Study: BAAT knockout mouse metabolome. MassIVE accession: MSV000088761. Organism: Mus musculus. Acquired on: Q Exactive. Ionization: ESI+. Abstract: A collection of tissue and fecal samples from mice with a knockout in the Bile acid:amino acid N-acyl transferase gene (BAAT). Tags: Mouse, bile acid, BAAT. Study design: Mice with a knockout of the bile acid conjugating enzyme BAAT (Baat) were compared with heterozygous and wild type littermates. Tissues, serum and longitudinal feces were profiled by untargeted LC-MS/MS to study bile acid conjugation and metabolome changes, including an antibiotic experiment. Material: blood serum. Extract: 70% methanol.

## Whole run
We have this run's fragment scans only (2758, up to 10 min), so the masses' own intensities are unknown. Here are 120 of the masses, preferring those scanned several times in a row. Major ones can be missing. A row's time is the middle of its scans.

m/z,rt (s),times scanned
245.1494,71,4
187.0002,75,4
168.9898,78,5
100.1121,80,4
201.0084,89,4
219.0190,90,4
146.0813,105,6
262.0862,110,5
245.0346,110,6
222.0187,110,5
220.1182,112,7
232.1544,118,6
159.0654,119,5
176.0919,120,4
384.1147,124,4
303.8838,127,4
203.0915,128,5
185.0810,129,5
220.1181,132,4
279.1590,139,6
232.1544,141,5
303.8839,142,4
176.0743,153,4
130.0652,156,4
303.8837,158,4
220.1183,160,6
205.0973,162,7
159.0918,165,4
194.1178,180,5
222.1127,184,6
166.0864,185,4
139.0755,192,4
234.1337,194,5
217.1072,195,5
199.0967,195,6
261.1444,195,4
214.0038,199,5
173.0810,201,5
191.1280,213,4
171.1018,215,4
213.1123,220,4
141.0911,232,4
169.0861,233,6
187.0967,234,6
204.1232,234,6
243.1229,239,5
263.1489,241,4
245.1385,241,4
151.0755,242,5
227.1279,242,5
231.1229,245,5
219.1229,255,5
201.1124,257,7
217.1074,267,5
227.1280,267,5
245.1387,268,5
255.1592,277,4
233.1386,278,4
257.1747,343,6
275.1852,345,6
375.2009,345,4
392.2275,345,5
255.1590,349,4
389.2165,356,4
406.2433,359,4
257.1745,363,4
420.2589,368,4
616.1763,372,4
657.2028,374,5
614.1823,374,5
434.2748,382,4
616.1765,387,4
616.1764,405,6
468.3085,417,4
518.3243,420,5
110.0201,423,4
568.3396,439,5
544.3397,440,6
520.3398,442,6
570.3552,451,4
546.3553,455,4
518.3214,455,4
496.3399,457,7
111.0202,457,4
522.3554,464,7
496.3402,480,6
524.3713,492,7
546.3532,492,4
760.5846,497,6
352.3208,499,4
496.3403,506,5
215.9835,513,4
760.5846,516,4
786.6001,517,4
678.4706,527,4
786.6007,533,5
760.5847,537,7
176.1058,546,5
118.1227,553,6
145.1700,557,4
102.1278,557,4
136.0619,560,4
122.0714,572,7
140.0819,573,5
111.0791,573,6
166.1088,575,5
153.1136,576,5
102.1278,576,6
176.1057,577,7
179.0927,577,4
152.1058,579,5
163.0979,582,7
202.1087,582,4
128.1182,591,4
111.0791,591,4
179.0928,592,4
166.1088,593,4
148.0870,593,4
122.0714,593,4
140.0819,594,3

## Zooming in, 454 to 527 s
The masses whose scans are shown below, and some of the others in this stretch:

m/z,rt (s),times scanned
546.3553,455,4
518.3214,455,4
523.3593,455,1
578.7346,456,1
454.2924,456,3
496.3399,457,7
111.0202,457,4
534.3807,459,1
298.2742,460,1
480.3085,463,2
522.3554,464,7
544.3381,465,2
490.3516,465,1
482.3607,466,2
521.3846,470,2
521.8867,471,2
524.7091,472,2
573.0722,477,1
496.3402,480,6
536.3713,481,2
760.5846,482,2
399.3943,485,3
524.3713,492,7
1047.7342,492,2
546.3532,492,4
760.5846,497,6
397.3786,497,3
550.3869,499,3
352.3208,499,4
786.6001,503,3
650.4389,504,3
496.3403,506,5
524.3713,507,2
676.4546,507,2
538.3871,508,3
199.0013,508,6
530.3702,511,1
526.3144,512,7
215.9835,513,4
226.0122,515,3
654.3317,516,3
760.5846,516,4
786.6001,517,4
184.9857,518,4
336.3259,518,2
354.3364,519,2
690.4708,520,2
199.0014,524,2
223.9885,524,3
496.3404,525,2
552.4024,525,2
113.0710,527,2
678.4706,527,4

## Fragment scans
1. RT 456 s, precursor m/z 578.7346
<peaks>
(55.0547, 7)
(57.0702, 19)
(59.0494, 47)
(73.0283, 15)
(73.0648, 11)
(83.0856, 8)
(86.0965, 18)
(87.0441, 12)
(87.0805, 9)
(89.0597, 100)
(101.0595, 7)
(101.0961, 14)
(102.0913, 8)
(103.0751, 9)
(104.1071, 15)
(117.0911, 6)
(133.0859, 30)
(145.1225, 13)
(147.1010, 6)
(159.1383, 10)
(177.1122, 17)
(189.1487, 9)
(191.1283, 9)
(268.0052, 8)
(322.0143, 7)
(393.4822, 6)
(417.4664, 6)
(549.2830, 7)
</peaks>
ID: Fragments with one fitting formula: 159.1383 C9H19O2+, 145.1225 C8H17O2+, 133.0859 C6H13O3+, 117.0911 C6H13O2+, 104.1071 C5H14NO+, 103.0751 C5H11O2+, 102.0913 C5H12NO+, 101.0961 C6H13O+, 101.0595 C5H9O2+, 89.0597 C4H9O2+, 87.0805 C5H11O+, 87.0441 C4H7O2+, 86.0965 C5H12N+, 83.0856 C6H11+, 73.0648 C4H9O+, 73.0283 C3H5O2+, 59.0494 C3H7O+, 57.0702 C4H9+, 55.0547 C4H7+. No formula scored well. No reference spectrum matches.

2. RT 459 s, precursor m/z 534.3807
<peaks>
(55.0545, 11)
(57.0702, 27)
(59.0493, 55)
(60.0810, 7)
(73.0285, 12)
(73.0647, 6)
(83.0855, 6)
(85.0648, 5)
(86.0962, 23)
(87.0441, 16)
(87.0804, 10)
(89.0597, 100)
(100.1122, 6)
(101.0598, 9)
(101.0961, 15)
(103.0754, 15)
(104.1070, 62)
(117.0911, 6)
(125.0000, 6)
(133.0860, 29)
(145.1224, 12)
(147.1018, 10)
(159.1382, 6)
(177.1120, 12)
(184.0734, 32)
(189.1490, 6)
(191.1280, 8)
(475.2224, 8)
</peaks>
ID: Fragments with one fitting formula: 159.1382 C9H19O2+, 147.1018 C7H15O3+, 145.1224 C8H17O2+, 133.0860 C6H13O3+, 117.0911 C6H13O2+, 104.1070 C5H14NO+, 103.0754 C5H11O2+, 101.0961 C6H13O+, 101.0598 C5H9O2+, 100.1122 C6H14N+, 89.0597 C4H9O2+, 87.0804 C5H11O+, 87.0441 C4H7O2+, 86.0962 C5H12N+, 85.0648 C5H9O+, 83.0855 C6H11+, 73.0647 C4H9O+, 73.0285 C3H5O2+, 60.0810 C3H10N+, 59.0493 C3H7O+, 57.0702 C4H9+, 55.0545 C4H7+. No formula scored well. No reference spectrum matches.

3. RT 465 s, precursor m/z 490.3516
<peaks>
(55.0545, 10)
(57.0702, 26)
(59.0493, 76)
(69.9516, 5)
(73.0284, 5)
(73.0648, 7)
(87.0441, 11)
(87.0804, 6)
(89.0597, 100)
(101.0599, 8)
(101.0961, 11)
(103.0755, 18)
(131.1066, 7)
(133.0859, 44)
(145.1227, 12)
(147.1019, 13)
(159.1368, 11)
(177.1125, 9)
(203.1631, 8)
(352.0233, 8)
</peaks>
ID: Fragments with one fitting formula: 147.1019 C7H15O3+, 145.1227 C8H17O2+, 133.0859 C6H13O3+, 131.1066 C7H15O2+, 103.0755 C5H11O2+, 101.0961 C6H13O+, 101.0599 C5H9O2+, 89.0597 C4H9O2+, 87.0804 C5H11O+, 87.0441 C4H7O2+, 73.0648 C4H9O+, 73.0284 C3H5O2+, 59.0493 C3H7O+, 57.0702 C4H9+, 55.0545 C4H7+. No formula scored well. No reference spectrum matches.

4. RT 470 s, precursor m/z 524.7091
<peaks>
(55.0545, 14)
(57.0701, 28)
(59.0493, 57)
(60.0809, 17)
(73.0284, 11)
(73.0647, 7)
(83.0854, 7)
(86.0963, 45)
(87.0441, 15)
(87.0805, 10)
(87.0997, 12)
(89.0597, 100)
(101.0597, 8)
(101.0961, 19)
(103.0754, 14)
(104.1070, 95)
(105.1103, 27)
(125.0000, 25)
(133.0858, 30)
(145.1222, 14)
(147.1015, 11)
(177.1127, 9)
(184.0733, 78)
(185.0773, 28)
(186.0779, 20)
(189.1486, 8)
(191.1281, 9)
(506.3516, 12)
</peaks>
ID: Fragments with one fitting formula: 147.1015 C7H15O3+, 145.1222 C8H17O2+, 133.0858 C6H13O3+, 104.1070 C5H14NO+, 103.0754 C5H11O2+, 101.0961 C6H13O+, 101.0597 C5H9O2+, 89.0597 C4H9O2+, 87.0805 C5H11O+, 87.0441 C4H7O2+, 86.0963 C5H12N+, 83.0854 C6H11+, 73.0647 C4H9O+, 73.0284 C3H5O2+, 60.0809 C3H10N+, 59.0493 C3H7O+, 57.0701 C4H9+, 55.0545 C4H7+. No formula scored well. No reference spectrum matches.

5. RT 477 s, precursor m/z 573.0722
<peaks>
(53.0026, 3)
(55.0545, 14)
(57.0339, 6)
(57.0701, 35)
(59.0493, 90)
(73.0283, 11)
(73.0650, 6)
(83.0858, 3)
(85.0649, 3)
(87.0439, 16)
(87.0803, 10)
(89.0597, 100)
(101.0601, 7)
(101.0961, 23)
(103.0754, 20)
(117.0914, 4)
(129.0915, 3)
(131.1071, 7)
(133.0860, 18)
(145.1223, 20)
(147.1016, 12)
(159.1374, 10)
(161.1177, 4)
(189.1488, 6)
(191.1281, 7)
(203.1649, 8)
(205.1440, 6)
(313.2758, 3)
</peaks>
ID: Precursor ion composition C22H21O18+; no structure assigned.
Annotated peaks: m/z 55.0545 C4H7+; m/z 57.0339 C3H5O+; m/z 57.0701 C4H9+; m/z 59.0493 C3H7O+; m/z 73.0283 C3H5O2+; m/z 73.0650 C4H9O+; m/z 87.0439 C4H7O2+; m/z 87.0803 C5H11O+; m/z 89.0597 C4H9O2+; m/z 101.0601 C5H9O2+; m/z 101.0961 C6H13O+; m/z 103.0754 C5H11O2+; m/z 117.0914 C6H13O2+; m/z 133.0860 C6H13O3+

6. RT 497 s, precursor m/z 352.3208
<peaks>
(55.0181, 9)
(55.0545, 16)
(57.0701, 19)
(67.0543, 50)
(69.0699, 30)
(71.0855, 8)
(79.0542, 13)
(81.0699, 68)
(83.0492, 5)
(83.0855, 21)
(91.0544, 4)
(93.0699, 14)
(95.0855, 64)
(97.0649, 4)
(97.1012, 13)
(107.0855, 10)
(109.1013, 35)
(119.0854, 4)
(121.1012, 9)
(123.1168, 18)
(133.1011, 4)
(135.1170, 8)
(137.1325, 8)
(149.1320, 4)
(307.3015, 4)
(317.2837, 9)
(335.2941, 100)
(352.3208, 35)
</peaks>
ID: The ion is C22H42NO2+.
Annotated peaks: m/z 55.0181 C3H3O+; m/z 55.0545 C4H7+; m/z 57.0701 C4H9+; m/z 67.0543 C5H7+; m/z 69.0699 C5H9+; m/z 71.0855 C5H11+; m/z 79.0542 C6H7+; m/z 81.0699 C6H9+; m/z 83.0492 C5H7O+; m/z 83.0855 C6H11+; m/z 91.0544 C7H7+; m/z 93.0699 C7H9+; m/z 95.0855 C7H11+; m/z 97.0649 C6H9O+; m/z 97.1012 C7H13+; m/z 107.0855 C8H11+; m/z 109.1013 C8H13+; m/z 119.0854 C9H11+; m/z 121.1012 C9H13+; m/z 123.1168 C9H15+; m/z 135.1170 C10H15+; m/z 137.1325 C10H17+; m/z 149.1320 C11H17+; m/z 317.2837 C22H37O+ loss of H2O + NH3; m/z 335.2941 C22H39O2+ loss of NH3; m/z 352.3208 C22H42NO2+ precursor

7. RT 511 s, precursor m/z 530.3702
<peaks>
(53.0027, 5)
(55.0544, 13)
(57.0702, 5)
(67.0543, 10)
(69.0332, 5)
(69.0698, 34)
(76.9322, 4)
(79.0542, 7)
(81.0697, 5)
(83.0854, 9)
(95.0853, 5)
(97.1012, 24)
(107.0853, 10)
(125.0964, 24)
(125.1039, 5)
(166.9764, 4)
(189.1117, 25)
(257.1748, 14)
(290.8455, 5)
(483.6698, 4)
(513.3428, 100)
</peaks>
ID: Mass differences fit NH3 to 513.3428. Fragments with one fitting formula: 125.0964 C8H13O+, 107.0853 C8H11+, 97.1012 C7H13+, 83.0854 C6H11+, 81.0697 C6H9+, 79.0542 C6H7+, 69.0698 C5H9+, 69.0332 C4H5O+, 67.0543 C5H7+, 55.0544 C4H7+. Candidate ion formulas, none certain: C28H52NO8+, score 0.41. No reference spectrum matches.

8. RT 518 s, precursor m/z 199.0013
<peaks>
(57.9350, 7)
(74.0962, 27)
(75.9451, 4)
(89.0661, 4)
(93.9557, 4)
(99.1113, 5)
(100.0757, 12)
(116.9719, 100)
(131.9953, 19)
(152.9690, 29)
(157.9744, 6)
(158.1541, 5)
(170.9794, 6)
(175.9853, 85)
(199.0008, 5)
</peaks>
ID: Likely inorganic or metal-containing ion.

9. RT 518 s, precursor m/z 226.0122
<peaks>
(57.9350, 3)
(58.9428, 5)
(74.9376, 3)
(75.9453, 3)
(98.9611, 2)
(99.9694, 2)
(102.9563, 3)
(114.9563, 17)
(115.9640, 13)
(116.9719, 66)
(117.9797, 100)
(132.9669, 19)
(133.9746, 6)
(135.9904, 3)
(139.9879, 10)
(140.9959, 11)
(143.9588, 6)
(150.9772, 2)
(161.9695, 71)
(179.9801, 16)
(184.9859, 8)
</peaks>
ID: Likely inorganic or metal-containing ion.

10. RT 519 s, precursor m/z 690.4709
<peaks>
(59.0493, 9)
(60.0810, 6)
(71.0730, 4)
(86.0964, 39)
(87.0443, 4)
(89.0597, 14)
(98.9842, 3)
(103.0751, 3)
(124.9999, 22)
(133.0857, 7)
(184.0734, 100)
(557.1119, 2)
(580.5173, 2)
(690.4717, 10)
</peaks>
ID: Candidate ion formulas, none certain: C36H69NO9P+, score 0.80. Top candidate: [M+H]+ of C36H68NO9P. Assuming C36H69NO9P+: fragment formulas: 184.0734 C5H15NO4P+, 124.9999 C2H6O4P+, 86.0964 C5H12N+, 60.0810 C3H10N+, 59.0493 C3H7O+. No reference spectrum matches.

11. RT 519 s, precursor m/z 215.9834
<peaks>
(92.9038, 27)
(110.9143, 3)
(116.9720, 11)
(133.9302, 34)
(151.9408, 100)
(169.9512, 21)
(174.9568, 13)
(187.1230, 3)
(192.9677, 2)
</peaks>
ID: Likely inorganic or metal-containing ion.

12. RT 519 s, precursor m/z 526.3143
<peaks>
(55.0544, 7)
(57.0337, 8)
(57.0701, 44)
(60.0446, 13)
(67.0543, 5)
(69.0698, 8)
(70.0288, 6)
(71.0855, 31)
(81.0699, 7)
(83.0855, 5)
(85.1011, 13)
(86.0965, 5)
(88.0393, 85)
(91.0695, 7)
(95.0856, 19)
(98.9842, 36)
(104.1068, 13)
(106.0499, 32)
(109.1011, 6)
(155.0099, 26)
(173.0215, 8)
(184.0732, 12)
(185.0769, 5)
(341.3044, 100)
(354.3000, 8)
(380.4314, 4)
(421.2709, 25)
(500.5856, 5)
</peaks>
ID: A weak lead: LPS 18:0, C24H48NO9P, [M+H]+.
Annotated peaks: m/z 55.0544 C4H7+; m/z 57.0337 C3H5O+; m/z 57.0701 C4H9+; m/z 60.0446 C2H6NO+; m/z 67.0543 C5H7+; m/z 69.0698 C5H9+; m/z 70.0288 C3H4NO+; m/z 71.0855 C5H11+; m/z 81.0699 C6H9+; m/z 83.0855 C6H11+; m/z 85.1011 C6H13+; m/z 86.0965 C5H12N+; m/z 88.0393 C3H6NO2+; m/z 95.0856 C7H11+; m/z 98.9842 H4O4P+; m/z 104.1068 C5H14NO+; m/z 106.0499 C3H8NO3+; m/z 109.1011 C8H13+; m/z 155.0099 C3H8O5P+; m/z 173.0215 C3H10O6P+; m/z 184.0732 C5H15NO4P+; m/z 341.3044 C21H41O3+; m/z 354.3000 C21H40NO3+; m/z 421.2709 C21H42O6P+

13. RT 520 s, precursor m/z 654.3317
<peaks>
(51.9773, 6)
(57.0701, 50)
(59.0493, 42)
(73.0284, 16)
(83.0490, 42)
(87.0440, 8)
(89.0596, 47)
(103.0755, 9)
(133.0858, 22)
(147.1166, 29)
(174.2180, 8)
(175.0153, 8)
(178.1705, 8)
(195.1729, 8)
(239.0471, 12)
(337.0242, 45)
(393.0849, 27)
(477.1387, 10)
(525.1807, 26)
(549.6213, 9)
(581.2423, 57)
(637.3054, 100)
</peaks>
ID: Tentative composition C34H48N5O6S+.
Annotated peaks: m/z 57.0701 C4H9+; m/z 59.0493 C3H7O+; m/z 73.0284 C3H5O2+; m/z 83.0490 C5H7O+; m/z 87.0440 C4H7O2+; m/z 103.0755 C5H11O2+; m/z 147.1166 C11H15+; m/z 525.1807 C26H29N4O6S+; m/z 581.2423 C30H37N4O6S+ loss of C4H11N; m/z 637.3054 C34H45N4O6S+ loss of NH3

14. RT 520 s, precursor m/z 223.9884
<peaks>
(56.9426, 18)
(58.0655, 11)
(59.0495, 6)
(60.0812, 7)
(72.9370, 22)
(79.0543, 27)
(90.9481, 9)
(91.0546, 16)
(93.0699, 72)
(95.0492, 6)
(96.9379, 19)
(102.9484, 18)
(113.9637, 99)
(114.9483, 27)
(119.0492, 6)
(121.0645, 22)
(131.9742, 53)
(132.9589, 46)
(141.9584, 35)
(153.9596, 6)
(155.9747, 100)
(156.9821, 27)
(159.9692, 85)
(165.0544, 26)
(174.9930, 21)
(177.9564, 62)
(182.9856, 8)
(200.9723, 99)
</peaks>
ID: Likely inorganic or metal-containing ion.

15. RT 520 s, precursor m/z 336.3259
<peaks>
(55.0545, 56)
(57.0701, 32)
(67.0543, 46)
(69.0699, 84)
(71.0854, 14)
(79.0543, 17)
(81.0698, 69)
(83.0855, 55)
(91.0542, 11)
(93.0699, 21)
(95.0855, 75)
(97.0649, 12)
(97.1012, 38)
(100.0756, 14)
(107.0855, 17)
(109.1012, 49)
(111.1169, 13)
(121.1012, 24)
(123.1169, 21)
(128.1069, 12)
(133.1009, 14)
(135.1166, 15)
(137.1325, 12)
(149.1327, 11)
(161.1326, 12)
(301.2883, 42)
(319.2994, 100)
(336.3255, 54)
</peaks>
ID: The ion is C22H42NO+.
Annotated peaks: m/z 55.0545 C4H7+; m/z 57.0701 C4H9+; m/z 67.0543 C5H7+; m/z 69.0699 C5H9+; m/z 71.0854 C5H11+; m/z 79.0543 C6H7+; m/z 81.0698 C6H9+; m/z 83.0855 C6H11+; m/z 91.0542 C7H7+; m/z 93.0699 C7H9+; m/z 95.0855 C7H11+; m/z 97.0649 C6H9O+; m/z 97.1012 C7H13+; m/z 100.0756 C5H10NO+; m/z 107.0855 C8H11+; m/z 109.1012 C8H13+; m/z 111.1169 C8H15+; m/z 121.1012 C9H13+; m/z 123.1169 C9H15+; m/z 128.1069 C7H14NO+; m/z 133.1009 C10H13+; m/z 135.1166 C10H15+; m/z 137.1325 C10H17+; m/z 149.1327 C11H17+; m/z 161.1326 C12H17+; m/z 301.2883 C22H37+ loss of H2O + NH3; m/z 319.2994 C22H39O+ loss of NH3; m/z 336.3255 C22H42NO+ precursor

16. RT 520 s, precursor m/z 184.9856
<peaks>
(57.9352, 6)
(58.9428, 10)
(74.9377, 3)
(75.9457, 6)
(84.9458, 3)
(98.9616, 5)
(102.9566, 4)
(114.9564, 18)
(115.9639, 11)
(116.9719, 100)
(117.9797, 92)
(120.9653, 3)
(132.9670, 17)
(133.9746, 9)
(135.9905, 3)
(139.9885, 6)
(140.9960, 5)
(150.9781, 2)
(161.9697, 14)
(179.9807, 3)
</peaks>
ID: Likely inorganic or metal-containing ion.

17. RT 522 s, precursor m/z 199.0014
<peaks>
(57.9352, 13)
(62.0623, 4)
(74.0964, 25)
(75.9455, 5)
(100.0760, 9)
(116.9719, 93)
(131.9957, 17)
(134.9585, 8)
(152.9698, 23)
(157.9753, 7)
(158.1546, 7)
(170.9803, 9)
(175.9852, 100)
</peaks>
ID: Likely inorganic or metal-containing ion.

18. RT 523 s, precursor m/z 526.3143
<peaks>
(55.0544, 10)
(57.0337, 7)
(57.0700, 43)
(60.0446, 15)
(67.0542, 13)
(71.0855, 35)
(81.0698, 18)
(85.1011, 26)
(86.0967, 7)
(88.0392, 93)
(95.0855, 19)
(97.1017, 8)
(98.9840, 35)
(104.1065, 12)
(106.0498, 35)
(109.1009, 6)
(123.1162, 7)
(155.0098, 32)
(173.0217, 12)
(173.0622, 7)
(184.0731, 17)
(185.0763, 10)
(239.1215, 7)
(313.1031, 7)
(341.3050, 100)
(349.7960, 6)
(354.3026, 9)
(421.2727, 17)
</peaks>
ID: A weak lead: LPS 18:0, C24H48NO9P, [M+H]+.
Annotated peaks: m/z 55.0544 C4H7+; m/z 57.0337 C3H5O+; m/z 57.0700 C4H9+; m/z 60.0446 C2H6NO+; m/z 67.0542 C5H7+; m/z 71.0855 C5H11+; m/z 81.0698 C6H9+; m/z 85.1011 C6H13+; m/z 86.0967 C5H12N+; m/z 88.0392 C3H6NO2+; m/z 95.0855 C7H11+; m/z 97.1017 C7H13+; m/z 98.9840 H4O4P+; m/z 104.1065 C5H14NO+; m/z 106.0498 C3H8NO3+; m/z 109.1009 C8H13+; m/z 123.1162 C9H15+; m/z 155.0098 C3H8O5P+; m/z 173.0217 C3H10O6P+; m/z 184.0731 C5H15NO4P+; m/z 341.3050 C21H41O3+; m/z 421.2727 C21H42O6P+

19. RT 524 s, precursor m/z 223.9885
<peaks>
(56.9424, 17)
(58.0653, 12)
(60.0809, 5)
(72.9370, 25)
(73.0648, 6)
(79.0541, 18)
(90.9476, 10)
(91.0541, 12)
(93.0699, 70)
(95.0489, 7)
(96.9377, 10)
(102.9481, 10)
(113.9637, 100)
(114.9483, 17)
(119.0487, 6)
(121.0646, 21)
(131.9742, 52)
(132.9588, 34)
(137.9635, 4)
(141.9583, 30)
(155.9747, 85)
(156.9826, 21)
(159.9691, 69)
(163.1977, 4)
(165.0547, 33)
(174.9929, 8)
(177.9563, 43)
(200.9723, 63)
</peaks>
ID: Likely inorganic or metal-containing ion.

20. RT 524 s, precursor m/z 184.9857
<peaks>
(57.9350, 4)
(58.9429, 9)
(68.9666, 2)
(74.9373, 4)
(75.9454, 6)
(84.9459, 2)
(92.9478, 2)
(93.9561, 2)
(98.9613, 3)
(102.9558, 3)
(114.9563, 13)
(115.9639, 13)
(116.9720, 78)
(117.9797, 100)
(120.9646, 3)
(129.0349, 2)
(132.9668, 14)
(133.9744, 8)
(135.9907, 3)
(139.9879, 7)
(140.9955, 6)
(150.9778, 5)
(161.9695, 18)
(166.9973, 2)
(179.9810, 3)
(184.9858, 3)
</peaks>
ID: Likely inorganic or metal-containing ion.

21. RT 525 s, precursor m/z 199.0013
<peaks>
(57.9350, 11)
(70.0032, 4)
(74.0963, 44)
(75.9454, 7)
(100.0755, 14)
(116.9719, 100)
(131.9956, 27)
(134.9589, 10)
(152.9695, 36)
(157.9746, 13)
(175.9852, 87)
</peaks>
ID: Likely inorganic or metal-containing ion.

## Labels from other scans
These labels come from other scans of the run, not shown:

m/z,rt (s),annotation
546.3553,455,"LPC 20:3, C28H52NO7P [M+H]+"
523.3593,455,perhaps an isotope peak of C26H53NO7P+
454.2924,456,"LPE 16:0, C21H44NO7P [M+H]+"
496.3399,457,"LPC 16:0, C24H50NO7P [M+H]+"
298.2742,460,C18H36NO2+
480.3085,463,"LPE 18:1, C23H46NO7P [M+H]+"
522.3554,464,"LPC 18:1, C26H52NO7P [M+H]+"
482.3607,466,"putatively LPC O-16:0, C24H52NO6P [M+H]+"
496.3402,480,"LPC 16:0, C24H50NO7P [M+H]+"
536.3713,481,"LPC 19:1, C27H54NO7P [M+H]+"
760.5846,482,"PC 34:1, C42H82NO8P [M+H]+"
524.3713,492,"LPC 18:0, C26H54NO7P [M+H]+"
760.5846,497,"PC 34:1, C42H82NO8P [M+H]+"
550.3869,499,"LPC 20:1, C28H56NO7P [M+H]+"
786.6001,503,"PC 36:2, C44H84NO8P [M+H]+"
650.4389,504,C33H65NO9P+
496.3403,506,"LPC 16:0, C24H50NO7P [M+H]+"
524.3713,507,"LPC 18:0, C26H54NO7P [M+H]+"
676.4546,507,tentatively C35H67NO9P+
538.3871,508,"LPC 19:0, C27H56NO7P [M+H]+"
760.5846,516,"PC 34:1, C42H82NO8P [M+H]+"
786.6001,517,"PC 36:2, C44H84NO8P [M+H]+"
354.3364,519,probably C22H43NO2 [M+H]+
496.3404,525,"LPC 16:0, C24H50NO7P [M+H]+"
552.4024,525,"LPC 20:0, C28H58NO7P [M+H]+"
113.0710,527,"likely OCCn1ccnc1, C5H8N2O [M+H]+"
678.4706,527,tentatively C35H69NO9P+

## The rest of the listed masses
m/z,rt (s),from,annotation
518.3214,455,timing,probably [M+Na]+ of the molecule that gives 496.3399 (LPC 16:0)
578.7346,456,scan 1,not assigned
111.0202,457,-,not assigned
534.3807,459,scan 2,not assigned
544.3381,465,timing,probably [M+Na]+ of the molecule that gives 522.3554 (LPC 18:1)
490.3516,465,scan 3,not assigned
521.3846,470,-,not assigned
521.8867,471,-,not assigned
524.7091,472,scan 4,not assigned
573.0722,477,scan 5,C22H21O18+
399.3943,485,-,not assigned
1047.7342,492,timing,probably [2M+H]+ of the molecule that gives 524.3713 (LPC 18:0)
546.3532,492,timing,probably [M+Na]+ of the molecule that gives 524.3713 (LPC 18:0)
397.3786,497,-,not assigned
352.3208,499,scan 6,C22H42NO2+
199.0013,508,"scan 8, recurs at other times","probably an inorganic or metal-containing ion (perhaps background, or a peak's tail)"
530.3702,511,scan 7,not assigned
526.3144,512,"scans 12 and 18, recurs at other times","tentatively LPS 18:0, C24H48NO9P [M+H]+ (perhaps background, or a peak's tail)"
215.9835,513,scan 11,probably an inorganic or metal-containing ion
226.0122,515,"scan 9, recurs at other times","probably an inorganic or metal-containing ion (perhaps background, or a peak's tail)"
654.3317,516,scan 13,tentatively C34H48N5O6S+
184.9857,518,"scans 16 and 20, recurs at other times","probably an inorganic or metal-containing ion (perhaps background, or a peak's tail)"
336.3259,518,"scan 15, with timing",probably [M+H-H2O]+ of the molecule that gives 354.3364 (C22H43NO2)
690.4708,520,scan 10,not assigned
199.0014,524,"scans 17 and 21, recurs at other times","probably an inorganic or metal-containing ion (perhaps background, or a peak's tail)"
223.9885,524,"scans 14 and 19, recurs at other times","probably an inorganic or metal-containing ion (perhaps background, or a peak's tail)"

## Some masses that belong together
- At 457 s, 2 masses probably come from one molecule, LPC 16:0 (C24H50NO7P): 496.3399 [M+H]+ and 518.3214 [M+Na]+.
- At 464 s, 2 masses probably come from one molecule, LPC 18:1 (C26H52NO7P): 522.3554 [M+H]+ and 544.3381 [M+Na]+.
- At 492 s, 3 masses probably come from one molecule, LPC 18:0 (C26H54NO7P): 524.3713 [M+H]+, 546.3532 [M+Na]+ and 1047.7342 [2M+H]+.
- At 519 s, 2 masses probably come from one molecule, C22H43NO2: 354.3364 [M+H]+ and 336.3259 [M+H-H2O]+.